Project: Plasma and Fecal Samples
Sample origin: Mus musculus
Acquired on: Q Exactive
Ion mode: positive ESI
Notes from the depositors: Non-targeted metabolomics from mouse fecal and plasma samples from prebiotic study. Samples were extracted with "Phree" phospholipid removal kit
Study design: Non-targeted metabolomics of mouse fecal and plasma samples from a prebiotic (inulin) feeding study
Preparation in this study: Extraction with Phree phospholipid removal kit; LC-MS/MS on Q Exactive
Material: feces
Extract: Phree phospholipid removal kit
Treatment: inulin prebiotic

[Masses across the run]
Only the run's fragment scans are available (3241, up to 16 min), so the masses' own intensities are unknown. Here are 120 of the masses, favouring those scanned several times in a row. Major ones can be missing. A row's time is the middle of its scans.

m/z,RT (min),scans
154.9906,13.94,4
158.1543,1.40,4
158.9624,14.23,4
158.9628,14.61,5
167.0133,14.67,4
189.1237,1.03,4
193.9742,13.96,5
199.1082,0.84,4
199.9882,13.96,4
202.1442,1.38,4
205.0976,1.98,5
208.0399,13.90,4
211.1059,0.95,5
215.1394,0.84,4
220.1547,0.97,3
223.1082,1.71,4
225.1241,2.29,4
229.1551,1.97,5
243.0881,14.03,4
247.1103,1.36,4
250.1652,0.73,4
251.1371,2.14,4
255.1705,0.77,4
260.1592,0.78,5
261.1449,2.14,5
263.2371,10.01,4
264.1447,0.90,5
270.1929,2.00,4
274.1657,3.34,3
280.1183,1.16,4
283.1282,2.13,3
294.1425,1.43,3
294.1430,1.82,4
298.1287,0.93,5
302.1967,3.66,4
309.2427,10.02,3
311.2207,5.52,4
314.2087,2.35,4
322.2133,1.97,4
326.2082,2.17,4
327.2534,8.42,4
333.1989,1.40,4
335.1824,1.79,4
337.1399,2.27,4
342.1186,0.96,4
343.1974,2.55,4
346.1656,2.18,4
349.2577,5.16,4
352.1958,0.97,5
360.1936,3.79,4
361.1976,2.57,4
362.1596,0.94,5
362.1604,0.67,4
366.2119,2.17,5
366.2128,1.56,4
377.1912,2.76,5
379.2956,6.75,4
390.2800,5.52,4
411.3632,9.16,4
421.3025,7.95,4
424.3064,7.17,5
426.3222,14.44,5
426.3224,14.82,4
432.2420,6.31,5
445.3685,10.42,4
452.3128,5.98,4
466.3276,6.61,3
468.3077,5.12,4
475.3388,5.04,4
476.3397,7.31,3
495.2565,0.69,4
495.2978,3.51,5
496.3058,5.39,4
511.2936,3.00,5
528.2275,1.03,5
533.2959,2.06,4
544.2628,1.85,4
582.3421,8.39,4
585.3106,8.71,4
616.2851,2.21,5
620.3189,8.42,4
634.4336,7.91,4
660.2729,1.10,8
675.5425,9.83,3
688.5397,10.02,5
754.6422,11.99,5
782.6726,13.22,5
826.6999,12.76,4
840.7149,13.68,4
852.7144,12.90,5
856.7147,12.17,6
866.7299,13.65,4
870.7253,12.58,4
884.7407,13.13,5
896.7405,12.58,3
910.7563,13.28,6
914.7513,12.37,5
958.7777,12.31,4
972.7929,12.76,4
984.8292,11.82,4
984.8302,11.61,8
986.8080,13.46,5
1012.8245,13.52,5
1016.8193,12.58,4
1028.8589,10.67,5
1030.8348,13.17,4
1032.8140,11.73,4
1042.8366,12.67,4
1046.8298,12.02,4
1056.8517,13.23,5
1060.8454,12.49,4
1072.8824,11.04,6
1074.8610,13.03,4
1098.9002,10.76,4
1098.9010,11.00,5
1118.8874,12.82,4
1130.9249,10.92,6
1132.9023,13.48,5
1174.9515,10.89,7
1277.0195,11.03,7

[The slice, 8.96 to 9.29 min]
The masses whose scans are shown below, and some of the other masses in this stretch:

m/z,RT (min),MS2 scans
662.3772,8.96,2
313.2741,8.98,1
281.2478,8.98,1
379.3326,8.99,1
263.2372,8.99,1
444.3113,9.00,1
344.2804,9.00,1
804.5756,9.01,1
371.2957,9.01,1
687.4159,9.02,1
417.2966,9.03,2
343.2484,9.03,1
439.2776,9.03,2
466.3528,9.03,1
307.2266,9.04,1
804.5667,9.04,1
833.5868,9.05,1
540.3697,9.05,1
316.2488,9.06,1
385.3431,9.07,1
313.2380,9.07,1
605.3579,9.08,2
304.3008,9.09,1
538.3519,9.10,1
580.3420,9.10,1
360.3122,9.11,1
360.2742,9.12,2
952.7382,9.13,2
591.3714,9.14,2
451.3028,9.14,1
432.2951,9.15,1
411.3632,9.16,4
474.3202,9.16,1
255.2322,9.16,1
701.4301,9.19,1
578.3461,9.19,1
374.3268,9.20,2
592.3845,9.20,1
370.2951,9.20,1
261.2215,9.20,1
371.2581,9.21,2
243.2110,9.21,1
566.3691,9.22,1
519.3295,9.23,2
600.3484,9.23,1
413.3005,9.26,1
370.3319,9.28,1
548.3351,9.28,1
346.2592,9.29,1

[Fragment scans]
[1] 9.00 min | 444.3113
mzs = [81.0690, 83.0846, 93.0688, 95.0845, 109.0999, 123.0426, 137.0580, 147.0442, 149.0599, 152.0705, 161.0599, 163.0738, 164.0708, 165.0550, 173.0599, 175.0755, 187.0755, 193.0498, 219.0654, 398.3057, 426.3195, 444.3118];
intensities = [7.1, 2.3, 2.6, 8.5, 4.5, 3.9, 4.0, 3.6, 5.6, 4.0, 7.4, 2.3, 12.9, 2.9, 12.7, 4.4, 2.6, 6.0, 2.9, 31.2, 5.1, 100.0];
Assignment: C27H42NO4+; most likely C27H41NO4 as [M+H]+. No structure assigned. Estimated probability 0.82.
Peak assignments: 444.3118: precursor; 398.3057: C26H40NO2+ (loss of CH2O2); 219.0654: C12H11O4+; 193.0498: C10H9O4+; 187.0755: C12H11O2+; 175.0755: C11H11O2+; 173.0599: C11H9O2+; 165.0550: C9H9O3+; 164.0708: C9H10NO2+; 161.0599: C10H9O2+; 152.0705: C8H10NO2+; 149.0599: C9H9O2+; 147.0442: C9H7O2+
Structure candidates for C27H41NO4 [M+H]+, most likely first: 19% CCC=CCC=CCC=CCCCCCCCCNC(Cc1ccc(O)c(O)c1)C(=O)O (in silico); 81% not listed

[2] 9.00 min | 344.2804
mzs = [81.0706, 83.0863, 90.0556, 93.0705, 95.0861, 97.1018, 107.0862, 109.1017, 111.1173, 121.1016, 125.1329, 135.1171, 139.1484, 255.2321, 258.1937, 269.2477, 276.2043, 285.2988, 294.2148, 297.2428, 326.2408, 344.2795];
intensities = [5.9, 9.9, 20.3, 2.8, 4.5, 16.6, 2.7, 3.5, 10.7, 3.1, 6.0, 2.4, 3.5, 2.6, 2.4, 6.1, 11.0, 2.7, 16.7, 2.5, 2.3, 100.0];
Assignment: Best ion formula, uncertain: C19H38NO4+. Another ion of the same compound would help confirm this. Estimated probability 0.83.
Peak assignments: 344.2795: precursor; 297.2428: C18H33O3+ (loss of CH5NO); 269.2477: C17H33O2+ (loss of C2H5NO2); 255.2321: C16H31O2+ (loss of C3H7NO2); 139.1484: C10H19+; 135.1171: C10H15+; 125.1329: C9H17+; 121.1016: C9H13+; 111.1173: C8H15+; 109.1017: C8H13+; 107.0862: C8H11+; 97.1018: C7H13+; 95.0861: C7H11+; 93.0705: C7H9+; 83.0863: C6H11+; 81.0706: C6H9+

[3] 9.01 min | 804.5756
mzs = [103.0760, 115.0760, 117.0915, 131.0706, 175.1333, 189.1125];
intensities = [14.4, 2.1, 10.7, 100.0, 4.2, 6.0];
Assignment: By mass alone: 131.0706 C6H11O3+, 117.0915 C6H13O2+, 103.0760 C5H11O2+.

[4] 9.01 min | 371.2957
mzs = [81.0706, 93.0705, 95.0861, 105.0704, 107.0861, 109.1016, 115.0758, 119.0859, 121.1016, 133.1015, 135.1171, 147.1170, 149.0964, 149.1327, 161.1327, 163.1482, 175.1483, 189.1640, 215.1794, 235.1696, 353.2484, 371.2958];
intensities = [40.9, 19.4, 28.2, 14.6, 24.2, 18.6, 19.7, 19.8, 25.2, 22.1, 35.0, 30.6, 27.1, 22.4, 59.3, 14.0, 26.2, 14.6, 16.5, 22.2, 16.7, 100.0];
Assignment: [M+H-2H2O]+ of C25H42O4; probably Methyl Deoxycholate, COC(=O)CCC(C)C1CCC2C3CCC4CC(O)CCC4(C)C3CC(O)C12C or a near isomer. Estimated probability 0.83. Likely class: Steroids and steroid derivatives.
Peak assignments: 371.2958: precursor; 235.1696: C15H23O2+; 215.1794: C16H23+; 189.1640: C14H21+; 175.1483: C13H19+; 163.1482: C12H19+; 161.1327: C12H17+; 149.1327: C11H17+; 149.0964: C10H13O+; 147.1170: C11H15+; 135.1171: C10H15+; 133.1015: C10H13+; 121.1016: C9H13+; 119.0859: C9H11+; 115.0758: C6H11O2+; 109.1016: C8H13+; 107.0861: C8H11+; 105.0704: C8H9+; 95.0861: C7H11+; 93.0705: C7H9+; 81.0706: C6H9+
Structure candidates, most likely first: 24% Methyl Deoxycholate, COC(=O)CCC(C)C1CCC2C3CCC4CC(O)CCC4(C)C3CC(O)C12C as [M+H-2H2O]+; 6% COC(=O)CCC(C)C1CCC2C3C(O)CC4CC(O)CCC4(C)C3CCC12C as [M+H-2H2O]+; 5% COC(=O)CCC(C)C1CCC2C3CCC4C=CCCC4(C)C3CC(O)C12C as [M+H-H2O]+; 5% COC(=O)CCC(C)C1CCC2C3CCC4CC(O)CCC4(C)C3C(O)CC12C as [M+H-2H2O]+; 3% CC(CCC(=O)O)C1(C)CCC2C3C(O)CC4CC(O)CCC4(C)C3CCC21C as [M+H-2H2O]+; 57% not listed

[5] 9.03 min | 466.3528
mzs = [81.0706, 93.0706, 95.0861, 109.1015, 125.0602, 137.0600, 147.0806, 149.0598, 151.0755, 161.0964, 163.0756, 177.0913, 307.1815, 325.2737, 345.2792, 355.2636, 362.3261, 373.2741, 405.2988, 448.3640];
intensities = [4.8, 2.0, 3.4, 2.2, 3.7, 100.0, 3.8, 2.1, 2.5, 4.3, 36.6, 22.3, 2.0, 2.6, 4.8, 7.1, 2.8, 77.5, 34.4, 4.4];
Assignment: Best ion formula, uncertain: C25H49NNaO5+. Another ion of the same compound would help confirm this. Estimated probability 0.53.
Peak assignments: 405.2988: C23H42NaO4+ (loss of C2H7NO); 345.2792: C23H37O2+; 177.0913: C11H13O2+; 163.0756: C10H11O2+; 161.0964: C11H13O+; 137.0600: C8H9O2+; 81.0706: C6H9+

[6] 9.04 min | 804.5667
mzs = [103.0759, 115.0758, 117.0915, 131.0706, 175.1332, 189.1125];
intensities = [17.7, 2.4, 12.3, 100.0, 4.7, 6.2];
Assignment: C39H82NO15+; most likely C39H78O15 as [M+NH4]+. No structure assigned. Estimated probability 0.77.
Peak assignments: 189.1125: C9H17O4+; 175.1332: C9H19O3+; 131.0706: C6H11O3+; 117.0915: C6H13O2+; 103.0759: C5H11O2+
Structure candidates for C39H78O15 [M+NH4]+, most likely first: 7% CC(O)COC(C)COC(C)COC(C)COC(C)COC(C)COC(C)COC(C)COC(C)COC(C)COC(C)COC(C)COC(C)C(=O)O (in silico); 6% CC(O)COC(C)COC(C)COC(C)COC(C)COC(C)COC(C)COC(C)COC(C)COC(C)COC(C)COC(C)COCCC(=O)O; 87% not listed

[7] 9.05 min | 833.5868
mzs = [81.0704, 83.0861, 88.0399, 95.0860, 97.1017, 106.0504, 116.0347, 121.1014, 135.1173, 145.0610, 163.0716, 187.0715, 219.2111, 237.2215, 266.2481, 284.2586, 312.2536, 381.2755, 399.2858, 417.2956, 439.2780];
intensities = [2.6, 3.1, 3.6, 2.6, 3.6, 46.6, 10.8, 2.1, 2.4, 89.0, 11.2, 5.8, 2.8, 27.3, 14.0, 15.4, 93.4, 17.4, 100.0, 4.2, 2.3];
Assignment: Best ion formula, uncertain: C42H81N4O12+. Another ion of the same compound would help confirm this. Estimated probability 0.78.
Peak assignments: 417.2956: C21H41N2O6+; 399.2858: C21H39N2O5+; 381.2755: C21H37N2O4+; 312.2536: C18H34NO3+; 284.2586: C17H34NO2+; 266.2481: C17H32NO+; 237.2215: C16H29O+; 187.0715: C7H11N2O4+; 163.0716: C5H11N2O4+; 145.0610: C5H9N2O3+; 116.0347: C4H6NO3+; 106.0504: C3H8NO3+

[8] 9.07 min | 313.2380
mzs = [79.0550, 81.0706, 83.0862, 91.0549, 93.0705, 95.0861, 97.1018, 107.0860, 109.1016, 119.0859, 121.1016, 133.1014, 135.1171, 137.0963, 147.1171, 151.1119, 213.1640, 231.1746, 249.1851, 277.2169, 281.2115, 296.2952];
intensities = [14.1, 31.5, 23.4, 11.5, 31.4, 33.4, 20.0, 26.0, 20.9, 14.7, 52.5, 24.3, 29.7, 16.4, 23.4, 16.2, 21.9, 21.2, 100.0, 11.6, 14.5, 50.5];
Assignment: [M+H]+ of C18H32O4; a weak lead is dimethyl (E)-hexadec-7-enedioate, COC(=O)CCCCCC=CCCCCCCCC(=O)OC or something close to it. Estimated probability 0.50.
Peak assignments: 281.2115: C17H29O3+ (loss of CH4O); 277.2169: C18H29O2+ (loss of 2 H2O); 249.1851: C16H25O2+; 231.1746: C16H23O+; 213.1640: C16H21+; 151.1119: C10H15O+; 147.1171: C11H15+; 137.0963: C9H13O+; 135.1171: C10H15+; 133.1014: C10H13+; 121.1016: C9H13+; 119.0859: C9H11+; 109.1016: C8H13+; 107.0860: C8H11+; 97.1018: C7H13+; 95.0861: C7H11+; 93.0705: C7H9+; 91.0549: C7H7+; 83.0862: C6H11+; 81.0706: C6H9+; 79.0550: C6H7+
Structure candidates for C18H32O4 [M+H]+, most likely first: 35% dimethyl (E)-hexadec-7-enedioate, COC(=O)CCCCCC=CCCCCCCCC(=O)OC; 65% not listed

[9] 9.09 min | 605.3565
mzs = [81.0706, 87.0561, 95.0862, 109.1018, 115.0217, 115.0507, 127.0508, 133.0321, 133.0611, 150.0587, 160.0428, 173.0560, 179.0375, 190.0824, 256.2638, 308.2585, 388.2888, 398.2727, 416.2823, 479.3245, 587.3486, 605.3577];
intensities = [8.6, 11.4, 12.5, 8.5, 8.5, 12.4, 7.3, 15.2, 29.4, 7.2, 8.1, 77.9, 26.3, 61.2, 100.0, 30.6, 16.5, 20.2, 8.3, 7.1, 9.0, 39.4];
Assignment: By mass alone: 173.0560 C6H9N2O4+, 127.0508 C5H7N2O2+, 115.0507 C4H7N2O2+, 109.1018 C8H13+, 95.0862 C7H11+, 87.0561 C3H7N2O+, 81.0706 C6H9+.

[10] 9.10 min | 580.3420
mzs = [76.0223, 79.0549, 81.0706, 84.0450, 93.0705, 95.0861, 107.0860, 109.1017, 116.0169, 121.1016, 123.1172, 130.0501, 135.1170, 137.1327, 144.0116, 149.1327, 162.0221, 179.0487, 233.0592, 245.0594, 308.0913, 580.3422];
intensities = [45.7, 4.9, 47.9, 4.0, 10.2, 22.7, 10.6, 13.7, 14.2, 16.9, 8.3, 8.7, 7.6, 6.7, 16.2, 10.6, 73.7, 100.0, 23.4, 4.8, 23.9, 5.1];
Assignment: Best ion formula, uncertain: C30H50N3O6S+. Estimated probability 0.89. Likely class: Carboxylic acids and derivatives.
Peak assignments: 580.3422: precursor; 162.0221: C5H8NO3S+; 149.1327: C11H17+; 144.0116: C5H6NO2S+; 137.1327: C10H17+; 135.1170: C10H15+; 130.0501: C5H8NO3+; 123.1172: C9H15+; 121.1016: C9H13+; 116.0169: C4H6NOS+; 109.1017: C8H13+; 107.0860: C8H11+; 95.0861: C7H11+; 93.0705: C7H9+; 81.0706: C6H9+; 79.0549: C6H7+; 76.0223: C2H6NS+

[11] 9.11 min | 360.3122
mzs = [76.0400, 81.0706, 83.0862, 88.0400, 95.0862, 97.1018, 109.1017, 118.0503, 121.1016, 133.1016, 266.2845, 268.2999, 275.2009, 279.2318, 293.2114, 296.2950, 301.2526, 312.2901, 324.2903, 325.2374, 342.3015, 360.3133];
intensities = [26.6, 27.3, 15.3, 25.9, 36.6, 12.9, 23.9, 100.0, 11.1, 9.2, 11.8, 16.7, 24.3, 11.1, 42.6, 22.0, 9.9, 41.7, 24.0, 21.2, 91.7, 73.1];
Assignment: C20H42NO4+; most likely C20H41NO4 as [M+H]+. No structure assigned. Estimated probability 0.71.
Peak assignments: 360.3133: precursor; 342.3015: C20H40NO3+ (loss of H2O); 324.2903: C20H38NO2+ (loss of 2 H2O); 312.2901: C19H38NO2+ (loss of CH4O2); 296.2950: C19H38NO+ (loss of CH2O2 + H2O); 279.2318: C18H31O2+; 268.2999: C18H38N+ (loss of C2H4O4); 266.2845: C18H36N+ (loss of C2H6O4); 133.1016: C10H13+; 121.1016: C9H13+; 118.0503: C4H8NO3+; 109.1017: C8H13+; 97.1018: C7H13+; 95.0862: C7H11+; 88.0400: C3H6NO2+; 83.0862: C6H11+; 81.0706: C6H9+; 76.0400: C2H6NO2+

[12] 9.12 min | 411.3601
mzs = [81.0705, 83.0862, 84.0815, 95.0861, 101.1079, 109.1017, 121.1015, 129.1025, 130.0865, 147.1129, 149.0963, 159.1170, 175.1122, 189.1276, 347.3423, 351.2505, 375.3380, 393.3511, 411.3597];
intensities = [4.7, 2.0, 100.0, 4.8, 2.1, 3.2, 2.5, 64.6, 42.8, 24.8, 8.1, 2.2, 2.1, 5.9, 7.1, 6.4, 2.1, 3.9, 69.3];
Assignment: Best ion formula, uncertain: C24H47N2O3+. This scan alone may not settle the call. Estimated probability 0.72.
Peak assignments: 411.3597: precursor; 347.3423: C23H43N2+ (loss of CH2O2 + H2O); 189.1276: C13H17O+; 149.0963: C10H13O+; 147.1129: C6H15N2O2+; 130.0865: C6H12NO2+; 129.1025: C6H13N2O+; 95.0861: C7H11+; 84.0815: C5H10N+; 81.0705: C6H9+

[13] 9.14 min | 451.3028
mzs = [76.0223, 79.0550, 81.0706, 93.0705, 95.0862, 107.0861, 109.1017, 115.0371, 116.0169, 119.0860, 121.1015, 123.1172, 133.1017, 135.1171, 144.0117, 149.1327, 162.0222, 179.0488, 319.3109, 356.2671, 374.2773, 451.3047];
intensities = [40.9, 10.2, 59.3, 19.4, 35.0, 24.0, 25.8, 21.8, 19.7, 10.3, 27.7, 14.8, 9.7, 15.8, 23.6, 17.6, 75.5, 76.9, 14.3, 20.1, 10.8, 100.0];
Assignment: By mass alone: 149.1327 C11H17+, 135.1171 C10H15+, 133.1017 C10H13+, 123.1172 C9H15+, 121.1015 C9H13+, 119.0860 C9H11+, 109.1017 C8H13+, 107.0861 C8H11+, 95.0862 C7H11+, 93.0705 C7H9+, 81.0706 C6H9+, 79.0550 C6H7+.

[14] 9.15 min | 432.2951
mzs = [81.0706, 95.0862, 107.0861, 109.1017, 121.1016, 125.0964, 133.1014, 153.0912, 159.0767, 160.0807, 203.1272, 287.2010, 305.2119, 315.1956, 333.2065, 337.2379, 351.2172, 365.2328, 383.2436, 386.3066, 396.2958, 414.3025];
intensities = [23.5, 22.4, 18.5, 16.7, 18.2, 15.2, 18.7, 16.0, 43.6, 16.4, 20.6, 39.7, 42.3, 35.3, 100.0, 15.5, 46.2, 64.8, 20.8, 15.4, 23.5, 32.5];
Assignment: By mass alone: 159.0767 C6H11N2O3+, 133.1014 C10H13+, 125.0964 C8H13O+, 121.1016 C9H13+, 109.1017 C8H13+, 107.0861 C8H11+, 95.0862 C7H11+, 81.0706 C6H9+. Tentative formulas, best first: C22H42NO7+, score 0.38.

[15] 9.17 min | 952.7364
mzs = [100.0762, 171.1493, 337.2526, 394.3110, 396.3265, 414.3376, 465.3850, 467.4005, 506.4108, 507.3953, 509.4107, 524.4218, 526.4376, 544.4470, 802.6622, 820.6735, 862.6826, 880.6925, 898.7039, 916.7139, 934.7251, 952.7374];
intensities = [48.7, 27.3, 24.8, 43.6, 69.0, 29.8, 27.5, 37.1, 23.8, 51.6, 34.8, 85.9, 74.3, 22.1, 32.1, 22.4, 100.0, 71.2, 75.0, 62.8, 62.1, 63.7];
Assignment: Neutral losses: H2O to 934.7251, 2 H2O to 916.7139, 3 H2O to 898.7039. By mass alone: 100.0762 C5H10NO+.

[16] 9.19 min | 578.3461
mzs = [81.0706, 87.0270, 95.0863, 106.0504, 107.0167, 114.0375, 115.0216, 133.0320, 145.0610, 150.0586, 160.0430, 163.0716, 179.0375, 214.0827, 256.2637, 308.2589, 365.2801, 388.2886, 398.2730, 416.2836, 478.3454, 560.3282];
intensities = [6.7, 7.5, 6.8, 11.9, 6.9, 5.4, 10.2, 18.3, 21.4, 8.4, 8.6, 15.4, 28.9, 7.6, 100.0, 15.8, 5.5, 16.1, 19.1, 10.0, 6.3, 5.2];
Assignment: By mass alone: 145.0610 C5H9N2O3+, 106.0504 C3H8NO3+, 95.0863 C7H11+, 81.0706 C6H9+.

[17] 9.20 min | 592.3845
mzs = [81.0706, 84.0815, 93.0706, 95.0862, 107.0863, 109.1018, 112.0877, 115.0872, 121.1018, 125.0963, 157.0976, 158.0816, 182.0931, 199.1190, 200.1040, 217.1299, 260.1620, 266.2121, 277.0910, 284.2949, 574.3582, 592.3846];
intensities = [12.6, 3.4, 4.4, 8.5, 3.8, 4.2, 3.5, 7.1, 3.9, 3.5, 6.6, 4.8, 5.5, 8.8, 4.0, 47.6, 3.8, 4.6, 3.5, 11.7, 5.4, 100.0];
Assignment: By mass alone: 158.0816 C7H12NO3+, 157.0976 C7H13N2O2+, 125.0963 C8H13O+, 121.1018 C9H13+, 115.0872 C5H11N2O+, 109.1018 C8H13+, 107.0863 C8H11+, 95.0862 C7H11+, 93.0706 C7H9+, 84.0815 C5H10N+, 81.0706 C6H9+.

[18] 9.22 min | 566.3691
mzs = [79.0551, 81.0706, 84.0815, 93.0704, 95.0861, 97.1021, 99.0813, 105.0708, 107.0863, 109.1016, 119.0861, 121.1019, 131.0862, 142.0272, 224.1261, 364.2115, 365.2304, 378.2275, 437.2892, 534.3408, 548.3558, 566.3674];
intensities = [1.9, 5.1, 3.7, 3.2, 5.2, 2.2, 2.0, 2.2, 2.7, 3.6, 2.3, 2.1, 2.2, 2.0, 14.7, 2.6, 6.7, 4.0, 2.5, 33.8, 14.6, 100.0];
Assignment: By mass alone: 131.0862 C10H11+, 121.1019 C9H13+, 119.0861 C9H11+, 109.1016 C8H13+, 107.0863 C8H11+, 105.0708 C8H9+, 99.0813 C6H11O+, 97.1021 C7H13+, 95.0861 C7H11+, 93.0704 C7H9+, 84.0815 C5H10N+, 81.0706 C6H9+, 79.0551 C6H7+. Tentative formulas, best first: C29H53NNaO8+, score 0.23.

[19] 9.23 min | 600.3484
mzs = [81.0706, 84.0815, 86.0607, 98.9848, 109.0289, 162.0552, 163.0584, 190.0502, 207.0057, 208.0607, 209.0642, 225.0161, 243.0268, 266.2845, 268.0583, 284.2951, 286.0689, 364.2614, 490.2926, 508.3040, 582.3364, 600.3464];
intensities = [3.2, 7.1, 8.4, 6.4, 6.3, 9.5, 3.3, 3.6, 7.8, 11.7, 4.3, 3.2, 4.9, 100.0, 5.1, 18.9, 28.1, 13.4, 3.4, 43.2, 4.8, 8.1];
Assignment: By mass alone: 109.0289 C6H5O2+, 86.0607 C4H8NO+, 84.0815 C5H10N+. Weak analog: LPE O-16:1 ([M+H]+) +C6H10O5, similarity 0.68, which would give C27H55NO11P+.

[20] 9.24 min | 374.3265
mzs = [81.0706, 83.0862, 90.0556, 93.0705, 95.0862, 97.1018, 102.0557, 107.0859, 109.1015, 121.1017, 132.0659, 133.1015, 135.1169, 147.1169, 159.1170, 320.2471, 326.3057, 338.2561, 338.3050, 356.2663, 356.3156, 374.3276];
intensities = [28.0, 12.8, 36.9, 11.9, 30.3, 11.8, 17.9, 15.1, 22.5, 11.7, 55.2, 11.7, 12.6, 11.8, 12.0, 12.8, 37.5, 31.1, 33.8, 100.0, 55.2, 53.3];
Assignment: Best ion formula, uncertain: C21H44NO4+. Estimated probability 0.64.
Peak assignments: 374.3276: precursor; 356.3156: C21H42NO3+ (loss of H2O); 338.3050: C21H40NO2+ (loss of 2 H2O); 326.3057: C20H40NO2+ (loss of CH4O2); 159.1170: C12H15+; 147.1169: C11H15+; 135.1169: C10H15+; 133.1015: C10H13+; 132.0659: C5H10NO3+; 121.1017: C9H13+; 109.1015: C8H13+; 107.0859: C8H11+; 102.0557: C4H8NO2+; 97.1018: C7H13+; 95.0862: C7H11+; 93.0705: C7H9+; 90.0556: C3H8NO2+; 83.0862: C6H11+; 81.0706: C6H9+

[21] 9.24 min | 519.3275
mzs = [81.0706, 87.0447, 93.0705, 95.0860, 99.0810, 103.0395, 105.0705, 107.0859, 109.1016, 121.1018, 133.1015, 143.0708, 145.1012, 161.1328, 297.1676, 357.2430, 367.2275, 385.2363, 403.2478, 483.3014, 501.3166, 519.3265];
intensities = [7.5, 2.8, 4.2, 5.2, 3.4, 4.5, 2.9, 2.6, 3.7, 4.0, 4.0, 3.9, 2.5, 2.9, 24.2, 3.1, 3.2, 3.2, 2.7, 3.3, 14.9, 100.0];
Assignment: Neutral losses: H2O to 501.3166. Tentative formulas, best first: C25H47N2O9+, score 0.83; C29H47N2O4S+, score 0.17. The first would be C25H46N2O9 as [M+H]+. Assuming C25H47N2O9+: fragment formulas: 501.3166 C25H45N2O8+, 403.2478 C24H35O5+, 385.2363 C24H33O4+, 357.2430 C23H33O3+, 297.1676 C11H25N2O7+, 161.1328 C12H17+, 145.1012 C11H13+, 143.0708 C7H11O3+, 133.1015 C10H13+, 121.1018 C9H13+, 109.1016 C8H13+, 107.0859 C8H11+, 105.0705 C8H9+, 103.0395 C4H7O3+, 99.0810 C6H11O+, 95.0860 C7H11+, 93.0705 C7H9+, 87.0447 C4H7O2+, 81.0706 C6H9+.

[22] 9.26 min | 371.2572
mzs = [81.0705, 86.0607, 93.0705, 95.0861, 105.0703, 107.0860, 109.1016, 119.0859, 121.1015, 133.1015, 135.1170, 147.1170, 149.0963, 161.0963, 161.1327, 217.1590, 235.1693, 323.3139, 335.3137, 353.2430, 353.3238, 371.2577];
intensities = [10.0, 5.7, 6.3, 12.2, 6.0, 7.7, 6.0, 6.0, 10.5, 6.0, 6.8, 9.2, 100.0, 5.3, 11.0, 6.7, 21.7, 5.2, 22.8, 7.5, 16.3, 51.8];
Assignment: [M+H]+ of C24H34O3, probably 3-oxochola-4,6-dien-24-oate, CC(CCC(=O)O)C1CCC2C3C=CC4=CC(=O)CCC4(C)C3CCC12C. Estimated probability 0.84. Likely class: Steroids and steroid derivatives.
Peak assignments: 371.2577: precursor; 235.1693: C15H23O2+; 217.1590: C15H21O+; 161.1327: C12H17+; 161.0963: C11H13O+; 149.0963: C10H13O+; 147.1170: C11H15+; 135.1170: C10H15+; 133.1015: C10H13+; 121.1015: C9H13+; 119.0859: C9H11+; 109.1016: C8H13+; 107.0860: C8H11+; 105.0703: C8H9+; 95.0861: C7H11+; 93.0705: C7H9+; 81.0705: C6H9+
Structure candidates for C24H34O3 [M+H]+, most likely first: 84% 3-oxochola-4,6-dien-24-oate, CC(CCC(=O)O)C1CCC2C3C=CC4=CC(=O)CCC4(C)C3CCC12C; 16% not listed

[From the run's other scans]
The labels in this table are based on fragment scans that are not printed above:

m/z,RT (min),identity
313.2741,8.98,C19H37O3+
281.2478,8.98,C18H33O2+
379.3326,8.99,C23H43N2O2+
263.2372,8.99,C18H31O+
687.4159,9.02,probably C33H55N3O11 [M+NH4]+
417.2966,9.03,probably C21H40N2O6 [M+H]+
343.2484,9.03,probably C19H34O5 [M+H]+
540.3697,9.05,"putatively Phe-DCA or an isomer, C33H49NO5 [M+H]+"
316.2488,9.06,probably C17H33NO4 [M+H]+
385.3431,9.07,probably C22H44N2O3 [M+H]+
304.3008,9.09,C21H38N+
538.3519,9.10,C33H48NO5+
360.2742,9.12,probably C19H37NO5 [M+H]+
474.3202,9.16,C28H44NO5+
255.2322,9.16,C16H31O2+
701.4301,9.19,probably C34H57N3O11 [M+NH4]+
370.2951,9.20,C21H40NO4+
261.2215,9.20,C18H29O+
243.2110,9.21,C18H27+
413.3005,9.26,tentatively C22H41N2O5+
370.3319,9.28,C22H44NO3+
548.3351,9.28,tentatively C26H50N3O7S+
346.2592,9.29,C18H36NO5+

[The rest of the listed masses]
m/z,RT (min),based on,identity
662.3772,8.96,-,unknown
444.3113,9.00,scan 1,probably C27H41NO4 [M+H]+
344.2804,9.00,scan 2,tentatively C19H38NO4+
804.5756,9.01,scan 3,unknown
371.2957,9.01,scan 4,"likely Methyl Deoxycholate or an isomer, C25H42O4 [M+H-2H2O]+"
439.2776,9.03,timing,probably [M+Na]+ of the molecule that gives 417.2966 (C21H40N2O6)
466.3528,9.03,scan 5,tentatively C25H49NNaO5+
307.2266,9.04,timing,probably [M+H-2H2O]+ of the molecule that gives 343.2484 (C19H34O5)
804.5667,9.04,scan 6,probably C39H78O15 [M+NH4]+
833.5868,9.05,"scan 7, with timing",probably [2M+H]+ of the molecule that gives 417.2966 (C21H40N2O6)
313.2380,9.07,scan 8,"tentatively dimethyl (E)-hexadec-7-enedioate or an isomer, C18H32O4 [M+H]+"
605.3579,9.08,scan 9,unknown
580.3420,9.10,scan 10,tentatively C30H50N3O6S+
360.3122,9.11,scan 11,probably C20H41NO4 [M+H]+
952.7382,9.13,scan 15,unknown
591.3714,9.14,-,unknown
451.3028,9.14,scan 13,unknown
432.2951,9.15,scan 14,unknown
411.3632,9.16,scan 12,tentatively C24H47N2O3+
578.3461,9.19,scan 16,unknown
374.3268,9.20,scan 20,tentatively C21H44NO4+
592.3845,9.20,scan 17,unknown
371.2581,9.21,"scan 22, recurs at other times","likely 3-oxochola-4,6-dien-24-oate, C24H34O3 [M+H]+ (perhaps background, or a peak's tail)"
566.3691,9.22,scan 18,unknown
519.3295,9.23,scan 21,unknown
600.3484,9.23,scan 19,unknown

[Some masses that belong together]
- At 9.03 min, 3 masses probably come from one molecule, C21H40N2O6: 417.2966 [M+H]+, 439.2776 [M+Na]+ and 833.5868 [2M+H]+.
- At 9.03 min, 2 masses probably come from one molecule, C19H34O5: 343.2484 [M+H]+ and 307.2266 [M+H-2H2O]+.